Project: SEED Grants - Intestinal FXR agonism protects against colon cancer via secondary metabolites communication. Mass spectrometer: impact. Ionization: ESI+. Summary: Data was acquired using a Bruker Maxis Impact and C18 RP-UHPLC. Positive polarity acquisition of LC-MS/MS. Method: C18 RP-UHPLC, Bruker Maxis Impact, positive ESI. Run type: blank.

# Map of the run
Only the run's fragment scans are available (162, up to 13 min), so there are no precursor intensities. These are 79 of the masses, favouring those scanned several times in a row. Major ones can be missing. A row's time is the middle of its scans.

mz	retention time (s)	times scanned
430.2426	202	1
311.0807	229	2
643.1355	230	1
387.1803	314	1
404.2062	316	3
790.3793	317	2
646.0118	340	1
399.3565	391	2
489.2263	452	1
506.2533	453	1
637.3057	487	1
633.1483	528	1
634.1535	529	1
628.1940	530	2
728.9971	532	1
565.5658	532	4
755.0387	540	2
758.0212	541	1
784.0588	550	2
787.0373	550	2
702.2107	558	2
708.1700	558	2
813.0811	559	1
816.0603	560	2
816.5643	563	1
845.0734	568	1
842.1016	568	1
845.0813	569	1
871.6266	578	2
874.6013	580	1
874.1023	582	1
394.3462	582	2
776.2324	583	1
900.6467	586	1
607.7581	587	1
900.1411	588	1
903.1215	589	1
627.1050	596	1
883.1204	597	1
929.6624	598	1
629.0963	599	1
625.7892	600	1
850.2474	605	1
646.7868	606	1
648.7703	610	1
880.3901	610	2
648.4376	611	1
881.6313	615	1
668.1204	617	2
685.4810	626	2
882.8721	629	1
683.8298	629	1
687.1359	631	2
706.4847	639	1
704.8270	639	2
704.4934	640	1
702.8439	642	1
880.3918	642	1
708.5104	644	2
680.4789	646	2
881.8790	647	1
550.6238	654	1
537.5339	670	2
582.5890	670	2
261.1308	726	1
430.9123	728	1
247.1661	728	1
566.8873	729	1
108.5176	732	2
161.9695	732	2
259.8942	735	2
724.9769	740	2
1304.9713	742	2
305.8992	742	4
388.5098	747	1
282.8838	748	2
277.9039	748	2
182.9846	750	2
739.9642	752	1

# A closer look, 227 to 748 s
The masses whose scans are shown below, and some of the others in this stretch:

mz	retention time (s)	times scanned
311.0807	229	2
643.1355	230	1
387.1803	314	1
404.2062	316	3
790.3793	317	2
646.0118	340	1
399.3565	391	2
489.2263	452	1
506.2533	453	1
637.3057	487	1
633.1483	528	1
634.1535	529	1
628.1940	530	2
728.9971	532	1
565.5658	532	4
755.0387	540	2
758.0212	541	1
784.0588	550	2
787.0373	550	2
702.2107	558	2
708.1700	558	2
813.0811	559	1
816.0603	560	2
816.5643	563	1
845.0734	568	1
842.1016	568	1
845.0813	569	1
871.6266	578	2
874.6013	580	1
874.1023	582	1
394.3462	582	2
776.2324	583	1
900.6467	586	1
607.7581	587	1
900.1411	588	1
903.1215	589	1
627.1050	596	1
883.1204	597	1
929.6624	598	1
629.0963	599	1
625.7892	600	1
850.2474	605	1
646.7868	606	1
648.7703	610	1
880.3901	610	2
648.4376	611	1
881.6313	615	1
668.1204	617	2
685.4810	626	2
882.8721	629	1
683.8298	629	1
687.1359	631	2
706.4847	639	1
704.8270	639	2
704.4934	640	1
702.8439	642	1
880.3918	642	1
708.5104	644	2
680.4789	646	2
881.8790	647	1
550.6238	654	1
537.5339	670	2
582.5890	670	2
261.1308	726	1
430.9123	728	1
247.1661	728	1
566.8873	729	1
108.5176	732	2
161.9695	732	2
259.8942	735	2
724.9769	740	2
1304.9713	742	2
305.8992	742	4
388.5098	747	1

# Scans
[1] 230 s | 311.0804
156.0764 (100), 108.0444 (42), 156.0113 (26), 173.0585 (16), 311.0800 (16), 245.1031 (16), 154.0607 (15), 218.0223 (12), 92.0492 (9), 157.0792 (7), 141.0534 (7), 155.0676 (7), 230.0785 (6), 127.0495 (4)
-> [M+H]+ of C12H14N4O4S, probably Sulfadimethoxine, COc1cc(NS(=O)(=O)c2ccc(N)cc2)nc(OC)n1. Class: Benzene and substituted derivatives.
Annotated peaks:
311.0800 = C12H15N4O4S+ precursor
245.1031 = C12H13N4O2+
218.0223 = C6H8N3O4S+ (*S(=O)(=O)Nc1cc(OC)nc(OC)n1)
156.0764 = C6H10N3O2+ (*Nc1cc(OC)nc(OC)n1)
156.0113 = C6H6NO2S+ (*S(=O)(=O)c1ccc(N)cc1)
154.0607 = C6H8N3O2+ (*Nc1cc(OC)nc(OC)n1)
127.0495 = C5H7N2O2+
108.0444 = C6H6NO+
92.0492 = C6H6N+ (*c1ccc(N)cc1)
Candidates for C12H14N4O4S [M+H]+, with the chance of each:
0.79 Sulfadimethoxine, COc1cc(NS(=O)(=O)c2ccc(N)cc2)nc(OC)n1
0.09 sulphamoprine, COc1cc(OC)nc(NS(=O)(=O)c2ccc(N)cc2)n1
0.05 Sulfadoxine, COc1ncnc(NS(=O)(=O)c2ccc(N)cc2)c1OC
0.07 something else

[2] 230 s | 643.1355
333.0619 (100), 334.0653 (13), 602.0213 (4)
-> Appears at about the same time as scan 1, and together they fit one molecule, C12H14N4O4S, as [M+H]+ there and [2M+Na]+ here. The ion is then C24H28N8NaO8S2+.

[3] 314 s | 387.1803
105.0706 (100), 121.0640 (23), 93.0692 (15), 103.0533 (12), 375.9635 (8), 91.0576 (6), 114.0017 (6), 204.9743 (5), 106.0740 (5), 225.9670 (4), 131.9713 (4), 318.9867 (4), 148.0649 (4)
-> Likely formula C22H26O6 ([M+H]+, ion C22H27O6+). A better scan would help confirm this.
Annotated peaks:
121.0640 = C8H9O+
105.0706 = C8H9+
103.0533 = C8H7+
93.0692 = C7H9+
Candidates for C22H26O6 [M+H]+, with the chance of each:
0.33 Cc1ccc(C2OC3COC(c4ccc(C)cc4)OC3C(C(O)CO)O2)cc1
0.10 Cc1ccc(C2OCC(C(O)C(O)C3COC(c4ccc(C)cc4)O3)O2)cc1
0.05 Cc1ccc(C2OC3COC(c4ccccc4C)OC3C(C(O)CO)O2)cc1
0.04 Cc1cccc(C2OC3COC(c4cccc(C)c4)OC3C(C(O)CO)O2)c1
0.03 Cc1ccccc1C1OC2COC(c3ccccc3C)OC2C(C(O)CO)O1
0.45 something else

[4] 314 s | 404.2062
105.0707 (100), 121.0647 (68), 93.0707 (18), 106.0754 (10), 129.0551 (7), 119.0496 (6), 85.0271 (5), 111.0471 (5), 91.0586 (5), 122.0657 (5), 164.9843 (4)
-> Comes out with scan 3, and the two masses fit one molecule, C22H26O6, as [M+H]+ there and [M+NH4]+ here. So this ion is probably C22H30NO6+.
Annotated peaks:
129.0551 = C6H9O3+
121.0647 = C8H9O+
119.0496 = C8H7O+
105.0707 = C8H9+

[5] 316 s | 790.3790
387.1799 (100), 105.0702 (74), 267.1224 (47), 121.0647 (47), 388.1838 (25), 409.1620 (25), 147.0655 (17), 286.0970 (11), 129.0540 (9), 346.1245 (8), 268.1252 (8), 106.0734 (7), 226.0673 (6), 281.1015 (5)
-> Elutes with scan 3, and together they fit one molecule, C22H26O6, as [M+H]+ there and [2M+NH4]+ here. So this ion is probably C44H56NO12+.
Annotated peaks:
409.1620 = C24H25O6+
387.1799 = C22H27O6+
286.0970 = C20H14O2+•
281.1015 = C14H17O6+
267.1224 = C14H19O5+
147.0655 = C6H11O4+
129.0540 = C6H9O3+
121.0647 = C8H9O+
105.0702 = C8H9+

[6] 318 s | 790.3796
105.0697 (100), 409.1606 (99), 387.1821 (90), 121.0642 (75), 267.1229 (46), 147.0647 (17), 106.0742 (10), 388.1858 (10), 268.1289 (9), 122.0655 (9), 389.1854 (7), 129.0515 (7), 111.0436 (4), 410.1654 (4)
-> Appears at about the same time as scan 3, and together they fit one molecule, C22H26O6, as [M+H]+ there and [2M+NH4]+ here. That would make the ion C44H56NO12+.
Annotated peaks:
387.1821 = C25H25NO3+•
267.1229 = C14H19O5+
147.0647 = C6H11O4+
121.0642 = C8H9O+
111.0436 = C6H7O2+
105.0697 = C8H9+

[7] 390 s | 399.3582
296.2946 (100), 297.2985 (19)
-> Likely pendecamaine, CCCCCCCCCCCCCCCC(=O)NCCC[N+](C)(C)CC(=O)[O-] or a close isomer (C23H46N2O3, [M+H]+). A better scan would help confirm this.
Annotated peaks:
296.2946 = C19H38NO+

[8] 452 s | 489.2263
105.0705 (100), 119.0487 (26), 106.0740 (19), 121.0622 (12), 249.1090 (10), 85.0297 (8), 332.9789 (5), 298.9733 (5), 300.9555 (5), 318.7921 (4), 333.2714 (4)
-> Ion formula probably C30H33O6+. Another ion of the same compound would help confirm this.
Annotated peaks:
119.0487 = C8H7O+
105.0705 = C8H9+

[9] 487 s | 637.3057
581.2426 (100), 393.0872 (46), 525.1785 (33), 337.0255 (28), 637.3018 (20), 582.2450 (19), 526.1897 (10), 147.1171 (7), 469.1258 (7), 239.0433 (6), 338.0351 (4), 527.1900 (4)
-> Ion formula probably C33H51O8P2+.
Annotated peaks:
637.3018 = C33H51O8P2+ precursor
581.2426 = C29H43O8P2+
526.1897 = C25H36O8P2+•
525.1785 = C25H35O8P2+
393.0872 = C15H23O8P2+
337.0255 = C18H10O5P+
239.0433 = C4H17O7P2+
147.1171 = C11H15+
Candidates for C33H50O8P2 [M+H]+, with the chance of each:
0.47 CC(C)(C)c1ccc(OP2(=O)OCC3(CO2)COP(=O)(Oc2ccc(C(C)(C)C)cc2C(C)(C)C)OC3)c(C(C)(C)C)c1
0.53 something else

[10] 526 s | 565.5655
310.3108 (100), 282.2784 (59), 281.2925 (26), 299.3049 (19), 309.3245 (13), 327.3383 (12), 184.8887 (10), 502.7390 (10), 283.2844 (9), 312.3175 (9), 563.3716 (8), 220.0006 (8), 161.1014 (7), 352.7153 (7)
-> Likely N-[2-(hexadecanoylamino)ethyl]octadecanamide, CCCCCCCCCCCCCCCCCC(=O)NCCNC(=O)CCCCCCCCCCCCCCC or a close isomer (C36H72N2O2, [M+H]+). Class: Fatty Acyls. A better scan would help confirm this.
Annotated peaks:
310.3108 = C20H40NO+
309.3245 = C20H41N2+
299.3049 = C18H39N2O+
282.2784 = C18H36NO+

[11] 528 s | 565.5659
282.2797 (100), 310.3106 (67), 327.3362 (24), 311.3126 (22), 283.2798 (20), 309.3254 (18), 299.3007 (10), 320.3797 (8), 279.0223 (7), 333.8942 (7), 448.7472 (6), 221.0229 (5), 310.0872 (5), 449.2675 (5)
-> Likely N-[2-(hexadecanoylamino)ethyl]octadecanamide, CCCCCCCCCCCCCCCCCC(=O)NCCNC(=O)CCCCCCCCCCCCCCC or a close isomer (C36H72N2O2, [M+H]+). Class: Fatty Acyls. A better scan would help confirm this.
Annotated peaks:
327.3362 = C20H43N2O+
310.3106 = C20H40NO+
309.3254 = C20H41N2+
282.2797 = C18H36NO+

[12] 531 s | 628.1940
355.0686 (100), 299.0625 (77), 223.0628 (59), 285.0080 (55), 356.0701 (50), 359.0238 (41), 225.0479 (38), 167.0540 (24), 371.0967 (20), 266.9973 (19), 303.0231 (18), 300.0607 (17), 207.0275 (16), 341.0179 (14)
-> Likely siloxane background ion.

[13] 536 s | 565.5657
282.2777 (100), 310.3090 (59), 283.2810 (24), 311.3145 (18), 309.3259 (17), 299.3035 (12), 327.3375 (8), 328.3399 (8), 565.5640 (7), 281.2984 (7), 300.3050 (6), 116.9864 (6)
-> Likely N-[2-(hexadecanoylamino)ethyl]octadecanamide, CCCCCCCCCCCCCCCCCC(=O)NCCNC(=O)CCCCCCCCCCCCCCC or a close isomer (C36H72N2O2, [M+H]+). Class: Fatty Acyls. A better scan would help confirm this.
Annotated peaks:
565.5640 = C36H73N2O2+ precursor
327.3375 = C20H43N2O+
310.3090 = C20H40NO+
309.3259 = C20H41N2+
282.2777 = C18H36NO+

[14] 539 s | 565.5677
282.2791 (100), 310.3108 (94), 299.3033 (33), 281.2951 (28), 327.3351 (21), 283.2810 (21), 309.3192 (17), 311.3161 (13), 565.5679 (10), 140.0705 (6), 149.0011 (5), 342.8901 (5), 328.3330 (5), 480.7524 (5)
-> Likely N-[2-(hexadecanoylamino)ethyl]octadecanamide, CCCCCCCCCCCCCCCCCC(=O)NCCNC(=O)CCCCCCCCCCCCCCC or a close isomer (C36H72N2O2, [M+H]+). Class: Fatty Acyls.
Annotated peaks:
565.5679 = C36H73N2O2+ precursor
327.3351 = C20H43N2O+
310.3108 = C20H40NO+
282.2791 = C18H36NO+
281.2951 = C18H37N2+
140.0705 = C7H10NO2+

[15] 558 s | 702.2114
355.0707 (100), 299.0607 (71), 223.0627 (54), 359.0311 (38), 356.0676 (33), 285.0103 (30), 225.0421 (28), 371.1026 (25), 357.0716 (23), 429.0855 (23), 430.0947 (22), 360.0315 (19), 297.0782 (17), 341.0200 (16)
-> Likely siloxane background ion.

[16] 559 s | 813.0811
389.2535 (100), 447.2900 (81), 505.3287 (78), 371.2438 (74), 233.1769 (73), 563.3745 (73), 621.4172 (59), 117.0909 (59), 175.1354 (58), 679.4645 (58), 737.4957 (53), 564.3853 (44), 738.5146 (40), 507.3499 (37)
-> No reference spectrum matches. Formula: undetermined. Small ions: 117.0909 C6H13O2+.

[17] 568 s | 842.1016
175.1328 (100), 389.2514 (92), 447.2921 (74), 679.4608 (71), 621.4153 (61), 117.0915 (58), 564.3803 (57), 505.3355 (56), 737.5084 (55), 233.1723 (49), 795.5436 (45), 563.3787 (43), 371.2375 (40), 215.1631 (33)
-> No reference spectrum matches. Formula: undetermined. Small ions: 117.0915 C6H13O2+.

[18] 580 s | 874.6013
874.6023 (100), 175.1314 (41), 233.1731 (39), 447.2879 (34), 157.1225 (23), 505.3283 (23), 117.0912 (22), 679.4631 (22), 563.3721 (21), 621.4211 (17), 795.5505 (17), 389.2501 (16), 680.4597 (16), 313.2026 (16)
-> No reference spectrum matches. Formula: undetermined. Small ions: 157.1225 C9H17O2+, 117.0912 C6H13O2+.

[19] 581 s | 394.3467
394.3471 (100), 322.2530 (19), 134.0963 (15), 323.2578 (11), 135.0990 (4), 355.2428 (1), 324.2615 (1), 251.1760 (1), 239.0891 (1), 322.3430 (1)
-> [M+H]+ of C28H43N, probably DODPA, CC(C)(C)CC(C)(C)c1ccc(Nc2ccc(C(C)(C)CC(C)(C)C)cc2)cc1. Class: Benzene and substituted derivatives. A better scan would help confirm this.
Annotated peaks:
394.3471 = C28H44N+ precursor
322.2530 = C23H32N+ (*C(C)(C)c1ccc(Nc2ccc(C(C)(C)CC(C)(C)C)cc2)cc1)
134.0963 = C9H12N+
Candidates for C28H43N [M+H]+, with the chance of each:
0.72 DODPA, CC(C)(C)CC(C)(C)c1ccc(Nc2ccc(C(C)(C)CC(C)(C)C)cc2)cc1
0.05 CCC(C)CC(C)(C)c1ccc(Nc2ccc(C(C)(C)CC(C)(C)C)cc2)cc1
0.23 something else

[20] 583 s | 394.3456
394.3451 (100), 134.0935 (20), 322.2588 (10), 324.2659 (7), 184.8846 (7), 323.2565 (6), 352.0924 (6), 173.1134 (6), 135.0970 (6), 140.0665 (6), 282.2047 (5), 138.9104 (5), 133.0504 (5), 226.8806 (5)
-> Ion formula C28H44N+; adduct and structure open. A better scan would help confirm this.

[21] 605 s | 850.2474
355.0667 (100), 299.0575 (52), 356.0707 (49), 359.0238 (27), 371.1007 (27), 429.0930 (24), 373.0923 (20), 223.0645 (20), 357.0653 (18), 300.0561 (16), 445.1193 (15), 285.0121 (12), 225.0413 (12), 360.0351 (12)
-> Likely siloxane background ion.

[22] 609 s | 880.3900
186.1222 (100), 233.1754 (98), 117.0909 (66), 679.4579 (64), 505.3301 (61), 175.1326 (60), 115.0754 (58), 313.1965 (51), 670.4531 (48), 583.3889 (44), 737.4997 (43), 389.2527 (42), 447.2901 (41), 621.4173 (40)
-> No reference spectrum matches. Formula: undetermined. Small ions: 117.0909 C6H13O2+, 115.0754 C6H11O2+.

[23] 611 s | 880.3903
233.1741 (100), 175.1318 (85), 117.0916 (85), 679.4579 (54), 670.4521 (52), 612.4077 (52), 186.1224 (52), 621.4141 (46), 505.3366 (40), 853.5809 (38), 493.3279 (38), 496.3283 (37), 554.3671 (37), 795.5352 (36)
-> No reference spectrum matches. Formula: undetermined. Small ions: 117.0916 C6H13O2+.

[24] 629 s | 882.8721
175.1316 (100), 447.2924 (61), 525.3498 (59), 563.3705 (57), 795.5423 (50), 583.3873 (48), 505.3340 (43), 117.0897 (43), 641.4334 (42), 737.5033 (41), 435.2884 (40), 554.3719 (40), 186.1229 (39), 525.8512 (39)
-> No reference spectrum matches. Formula: undetermined.

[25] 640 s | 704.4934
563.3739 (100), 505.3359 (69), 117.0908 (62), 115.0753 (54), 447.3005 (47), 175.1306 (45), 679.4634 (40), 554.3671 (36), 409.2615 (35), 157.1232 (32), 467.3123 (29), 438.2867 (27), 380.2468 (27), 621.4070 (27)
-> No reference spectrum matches. Formula: undetermined. Small ions: 117.0908 C6H13O2+, 115.0753 C6H11O2+.

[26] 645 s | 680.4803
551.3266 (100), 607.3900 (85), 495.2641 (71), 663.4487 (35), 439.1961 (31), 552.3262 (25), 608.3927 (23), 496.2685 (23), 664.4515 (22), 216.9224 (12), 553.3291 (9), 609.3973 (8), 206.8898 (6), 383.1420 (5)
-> Ion formula probably C42H67NO4P+. Class: Organic phosphoric acids and derivatives.
Annotated peaks:
664.4515 = C41H63NO4P+
607.3900 = C38H56O4P+
551.3266 = C34H48O4P+
495.2641 = C30H40O4P+
383.1420 = C22H24O4P+

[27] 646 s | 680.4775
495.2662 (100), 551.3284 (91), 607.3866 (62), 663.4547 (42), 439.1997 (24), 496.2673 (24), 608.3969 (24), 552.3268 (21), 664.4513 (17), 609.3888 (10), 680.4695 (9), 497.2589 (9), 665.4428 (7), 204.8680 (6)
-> [M+NH4]+ of C42H63O4P, probably Tris(2,4-di-tert-butylphenyl)phosphate, CC(C)(C)c1ccc(OP(=O)(Oc2ccc(C(C)(C)C)cc2C(C)(C)C)Oc2ccc(C(C)(C)C)cc2C(C)(C)C)c(C(C)(C)C)c1. Class: Organic phosphoric acids and derivatives. A better scan would help confirm this.
Annotated peaks:
664.4513 = C41H63NO4P+
663.4547 = C42H64O4P+
608.3969 = C38H57O4P+•
551.3284 = C34H48O4P+
495.2662 = C30H40O4P+
Candidates for C42H63O4P [M+NH4]+, with the chance of each:
0.75 Tris(2,4-di-tert-butylphenyl)phosphate, CC(C)(C)c1ccc(OP(=O)(Oc2ccc(C(C)(C)C)cc2C(C)(C)C)Oc2ccc(C(C)(C)C)cc2C(C)(C)C)c(C(C)(C)C)c1
0.25 something else

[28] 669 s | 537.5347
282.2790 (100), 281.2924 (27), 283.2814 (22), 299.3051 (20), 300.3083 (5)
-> Likely formula C34H68N2O2 ([M+H]+, ion C34H69N2O2+). A better scan would help confirm this.
Annotated peaks:
299.3051 = C18H39N2O+
282.2790 = C18H36NO+
Candidates for C34H68N2O2 [M+H]+, with the chance of each:
0.45 N-[2-(hexadecanoylamino)ethyl]hexadecanamide, CCCCCCCCCCCCCCCC(=O)NCCNC(=O)CCCCCCCCCCCCCCC
0.55 something else

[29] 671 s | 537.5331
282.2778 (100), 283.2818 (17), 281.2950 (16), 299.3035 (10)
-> Tentatively N-[2-(hexadecanoylamino)ethyl]hexadecanamide, CCCCCCCCCCCCCCCC(=O)NCCNC(=O)CCCCCCCCCCCCCCC or a related isomer (C34H68N2O2, [M+H]+). A better scan would help confirm this.
Annotated peaks:
282.2778 = C18H36NO+
281.2950 = C18H37N2+

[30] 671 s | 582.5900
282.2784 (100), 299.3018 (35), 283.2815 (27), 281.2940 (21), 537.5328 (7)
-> Tentatively N-[2-(hexadecanoylamino)ethyl]octadecanamide, CCCCCCCCCCCCCCCCCC(=O)NCCNC(=O)CCCCCCCCCCCCCCC or a related isomer (C36H72N2O2, [M+NH4]+).
Annotated peaks:
537.5328 = C34H69N2O2+
282.2784 = C18H36NO+
281.2940 = C18H37N2+

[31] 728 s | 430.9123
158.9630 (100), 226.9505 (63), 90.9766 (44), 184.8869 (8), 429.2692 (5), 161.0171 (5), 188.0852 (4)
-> Likely salt cluster ion.

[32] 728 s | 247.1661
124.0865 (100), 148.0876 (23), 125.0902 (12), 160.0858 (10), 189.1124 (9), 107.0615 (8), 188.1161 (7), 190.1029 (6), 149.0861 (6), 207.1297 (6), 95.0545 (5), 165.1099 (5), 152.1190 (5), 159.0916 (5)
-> Ion formula C12H19N6+; adduct and structure open. A better scan would help confirm this.
Annotated peaks:
189.1124 = C10H13N4+
160.0858 = C9H10N3+
159.0916 = C10H11N2+
152.1190 = C8H14N3+
148.0876 = C8H10N3+
124.0865 = C6H10N3+

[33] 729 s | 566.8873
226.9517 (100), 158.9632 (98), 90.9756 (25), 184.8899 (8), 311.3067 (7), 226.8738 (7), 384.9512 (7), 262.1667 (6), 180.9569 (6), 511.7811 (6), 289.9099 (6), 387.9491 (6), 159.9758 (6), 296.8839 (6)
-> Likely salt cluster ion.

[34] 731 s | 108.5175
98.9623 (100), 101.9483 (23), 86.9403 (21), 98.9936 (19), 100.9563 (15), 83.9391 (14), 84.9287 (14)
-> Likely inorganic or metal-containing ion.

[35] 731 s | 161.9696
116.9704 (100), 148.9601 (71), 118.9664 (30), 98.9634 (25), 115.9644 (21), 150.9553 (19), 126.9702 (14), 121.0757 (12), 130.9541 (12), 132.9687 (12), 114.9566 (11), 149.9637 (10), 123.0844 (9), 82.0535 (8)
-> Likely inorganic or metal-containing ion.

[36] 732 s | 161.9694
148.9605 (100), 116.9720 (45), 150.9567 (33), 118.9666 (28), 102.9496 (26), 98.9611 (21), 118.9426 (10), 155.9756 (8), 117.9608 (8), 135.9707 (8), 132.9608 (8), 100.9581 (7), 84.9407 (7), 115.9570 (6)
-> Likely inorganic or metal-containing ion.

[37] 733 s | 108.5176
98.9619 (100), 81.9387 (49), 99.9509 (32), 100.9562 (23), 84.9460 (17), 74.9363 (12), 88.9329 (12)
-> Likely inorganic or metal-containing ion.

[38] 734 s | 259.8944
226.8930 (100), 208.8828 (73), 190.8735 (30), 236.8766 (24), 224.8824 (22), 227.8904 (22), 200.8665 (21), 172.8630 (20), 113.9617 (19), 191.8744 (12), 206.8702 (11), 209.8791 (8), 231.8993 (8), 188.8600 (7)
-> Likely inorganic or metal-containing ion.

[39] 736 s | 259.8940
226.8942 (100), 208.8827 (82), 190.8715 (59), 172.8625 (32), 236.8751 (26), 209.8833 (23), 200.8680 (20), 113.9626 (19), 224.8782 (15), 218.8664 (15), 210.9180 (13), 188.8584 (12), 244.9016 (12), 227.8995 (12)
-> Likely inorganic or metal-containing ion.

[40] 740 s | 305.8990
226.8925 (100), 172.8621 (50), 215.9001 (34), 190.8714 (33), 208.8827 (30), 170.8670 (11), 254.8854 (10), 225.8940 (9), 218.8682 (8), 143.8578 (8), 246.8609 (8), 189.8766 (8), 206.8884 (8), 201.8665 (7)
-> Likely inorganic or metal-containing ion.

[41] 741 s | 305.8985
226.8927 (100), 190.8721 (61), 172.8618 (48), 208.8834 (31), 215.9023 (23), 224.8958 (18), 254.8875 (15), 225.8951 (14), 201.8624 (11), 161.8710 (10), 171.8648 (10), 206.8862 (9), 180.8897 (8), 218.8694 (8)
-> Likely inorganic or metal-containing ion.

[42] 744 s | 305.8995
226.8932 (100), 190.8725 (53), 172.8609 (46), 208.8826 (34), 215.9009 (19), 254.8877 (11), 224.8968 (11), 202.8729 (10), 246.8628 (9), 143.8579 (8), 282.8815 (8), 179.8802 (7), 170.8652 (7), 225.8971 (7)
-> Likely inorganic or metal-containing ion.

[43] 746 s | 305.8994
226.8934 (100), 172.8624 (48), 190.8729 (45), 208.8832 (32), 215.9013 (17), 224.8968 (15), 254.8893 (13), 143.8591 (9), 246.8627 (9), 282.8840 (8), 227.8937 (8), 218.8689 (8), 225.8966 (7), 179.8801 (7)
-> Likely inorganic or metal-containing ion.

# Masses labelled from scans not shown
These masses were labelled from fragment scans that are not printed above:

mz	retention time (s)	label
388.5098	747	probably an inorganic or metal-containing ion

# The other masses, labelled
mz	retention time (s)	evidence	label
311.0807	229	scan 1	likely Sulfadimethoxine, C12H14N4O4S [M+H]+, often an added standard
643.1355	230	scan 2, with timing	probably [2M+Na]+ of the molecule that gives 311.0807 (likely Sulfadimethoxine), often an added standard
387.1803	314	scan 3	probably C22H26O6 [M+H]+
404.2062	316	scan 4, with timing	probably [M+NH4]+ of the molecule that gives 387.1803 (C22H26O6)
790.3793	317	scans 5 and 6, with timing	probably [2M+NH4]+ of the molecule that gives 387.1803 (C22H26O6)
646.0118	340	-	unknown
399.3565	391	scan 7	likely pendecamaine or an isomer, C23H46N2O3 [M+H]+, usually a lab contaminant
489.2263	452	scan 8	tentatively C30H33O6+
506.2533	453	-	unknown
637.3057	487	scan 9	tentatively C33H51O8P2+
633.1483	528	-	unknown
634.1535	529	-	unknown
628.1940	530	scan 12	probably a siloxane background ion
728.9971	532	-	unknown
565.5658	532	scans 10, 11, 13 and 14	likely N-[2-(hexadecanoylamino)ethyl]octadecanamide or an isomer, C36H72N2O2 [M+H]+, usually a lab contaminant
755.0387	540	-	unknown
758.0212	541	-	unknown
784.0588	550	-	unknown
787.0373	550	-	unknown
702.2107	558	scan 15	probably a siloxane background ion
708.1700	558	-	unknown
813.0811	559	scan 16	unknown
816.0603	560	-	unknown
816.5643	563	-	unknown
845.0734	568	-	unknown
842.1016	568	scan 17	unknown
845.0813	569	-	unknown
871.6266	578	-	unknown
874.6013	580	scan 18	unknown
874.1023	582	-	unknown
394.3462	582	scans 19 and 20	likely DODPA, C28H43N [M+H]+, usually a lab contaminant
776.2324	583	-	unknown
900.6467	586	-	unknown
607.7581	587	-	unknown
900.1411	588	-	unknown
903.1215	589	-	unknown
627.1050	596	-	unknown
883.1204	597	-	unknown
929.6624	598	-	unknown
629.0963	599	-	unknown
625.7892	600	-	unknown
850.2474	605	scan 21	probably a siloxane background ion
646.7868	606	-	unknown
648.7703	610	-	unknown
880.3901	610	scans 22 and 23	unknown
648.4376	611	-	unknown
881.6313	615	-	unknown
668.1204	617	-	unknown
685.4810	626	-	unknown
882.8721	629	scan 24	unknown
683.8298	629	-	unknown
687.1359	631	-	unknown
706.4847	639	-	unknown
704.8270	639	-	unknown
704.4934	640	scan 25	unknown
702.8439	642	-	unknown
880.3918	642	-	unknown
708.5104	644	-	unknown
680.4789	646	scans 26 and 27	likely Tris(2,4-di-tert-butylphenyl)phosphate, C42H63O4P [M+NH4]+, usually a lab contaminant
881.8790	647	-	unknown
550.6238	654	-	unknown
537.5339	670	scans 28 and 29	tentatively N-[2-(hexadecanoylamino)ethyl]hexadecanamide or an isomer, C34H68N2O2 [M+H]+, usually a lab contaminant
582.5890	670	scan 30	tentatively N-[2-(hexadecanoylamino)ethyl]octadecanamide or an isomer, C36H72N2O2 [M+NH4]+, usually a lab contaminant
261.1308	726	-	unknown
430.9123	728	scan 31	probably a salt cluster ion
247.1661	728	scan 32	probably C12H19N6+
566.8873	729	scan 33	probably a salt cluster ion
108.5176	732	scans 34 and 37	probably an inorganic or metal-containing ion
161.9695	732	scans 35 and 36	probably an inorganic or metal-containing ion
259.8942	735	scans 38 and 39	probably an inorganic or metal-containing ion
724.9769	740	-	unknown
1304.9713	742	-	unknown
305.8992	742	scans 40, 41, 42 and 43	probably an inorganic or metal-containing ion

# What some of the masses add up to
- At 229 s, 2 masses probably come from one molecule, likely Sulfadimethoxine (C12H14N4O4S), often an added standard: 311.0807 [M+H]+ and 643.1355 [2M+Na]+.
- At 314 s, 3 masses probably come from one molecule, C22H26O6: 387.1803 [M+H]+, 404.2062 [M+NH4]+ and 790.3793 [2M+NH4]+.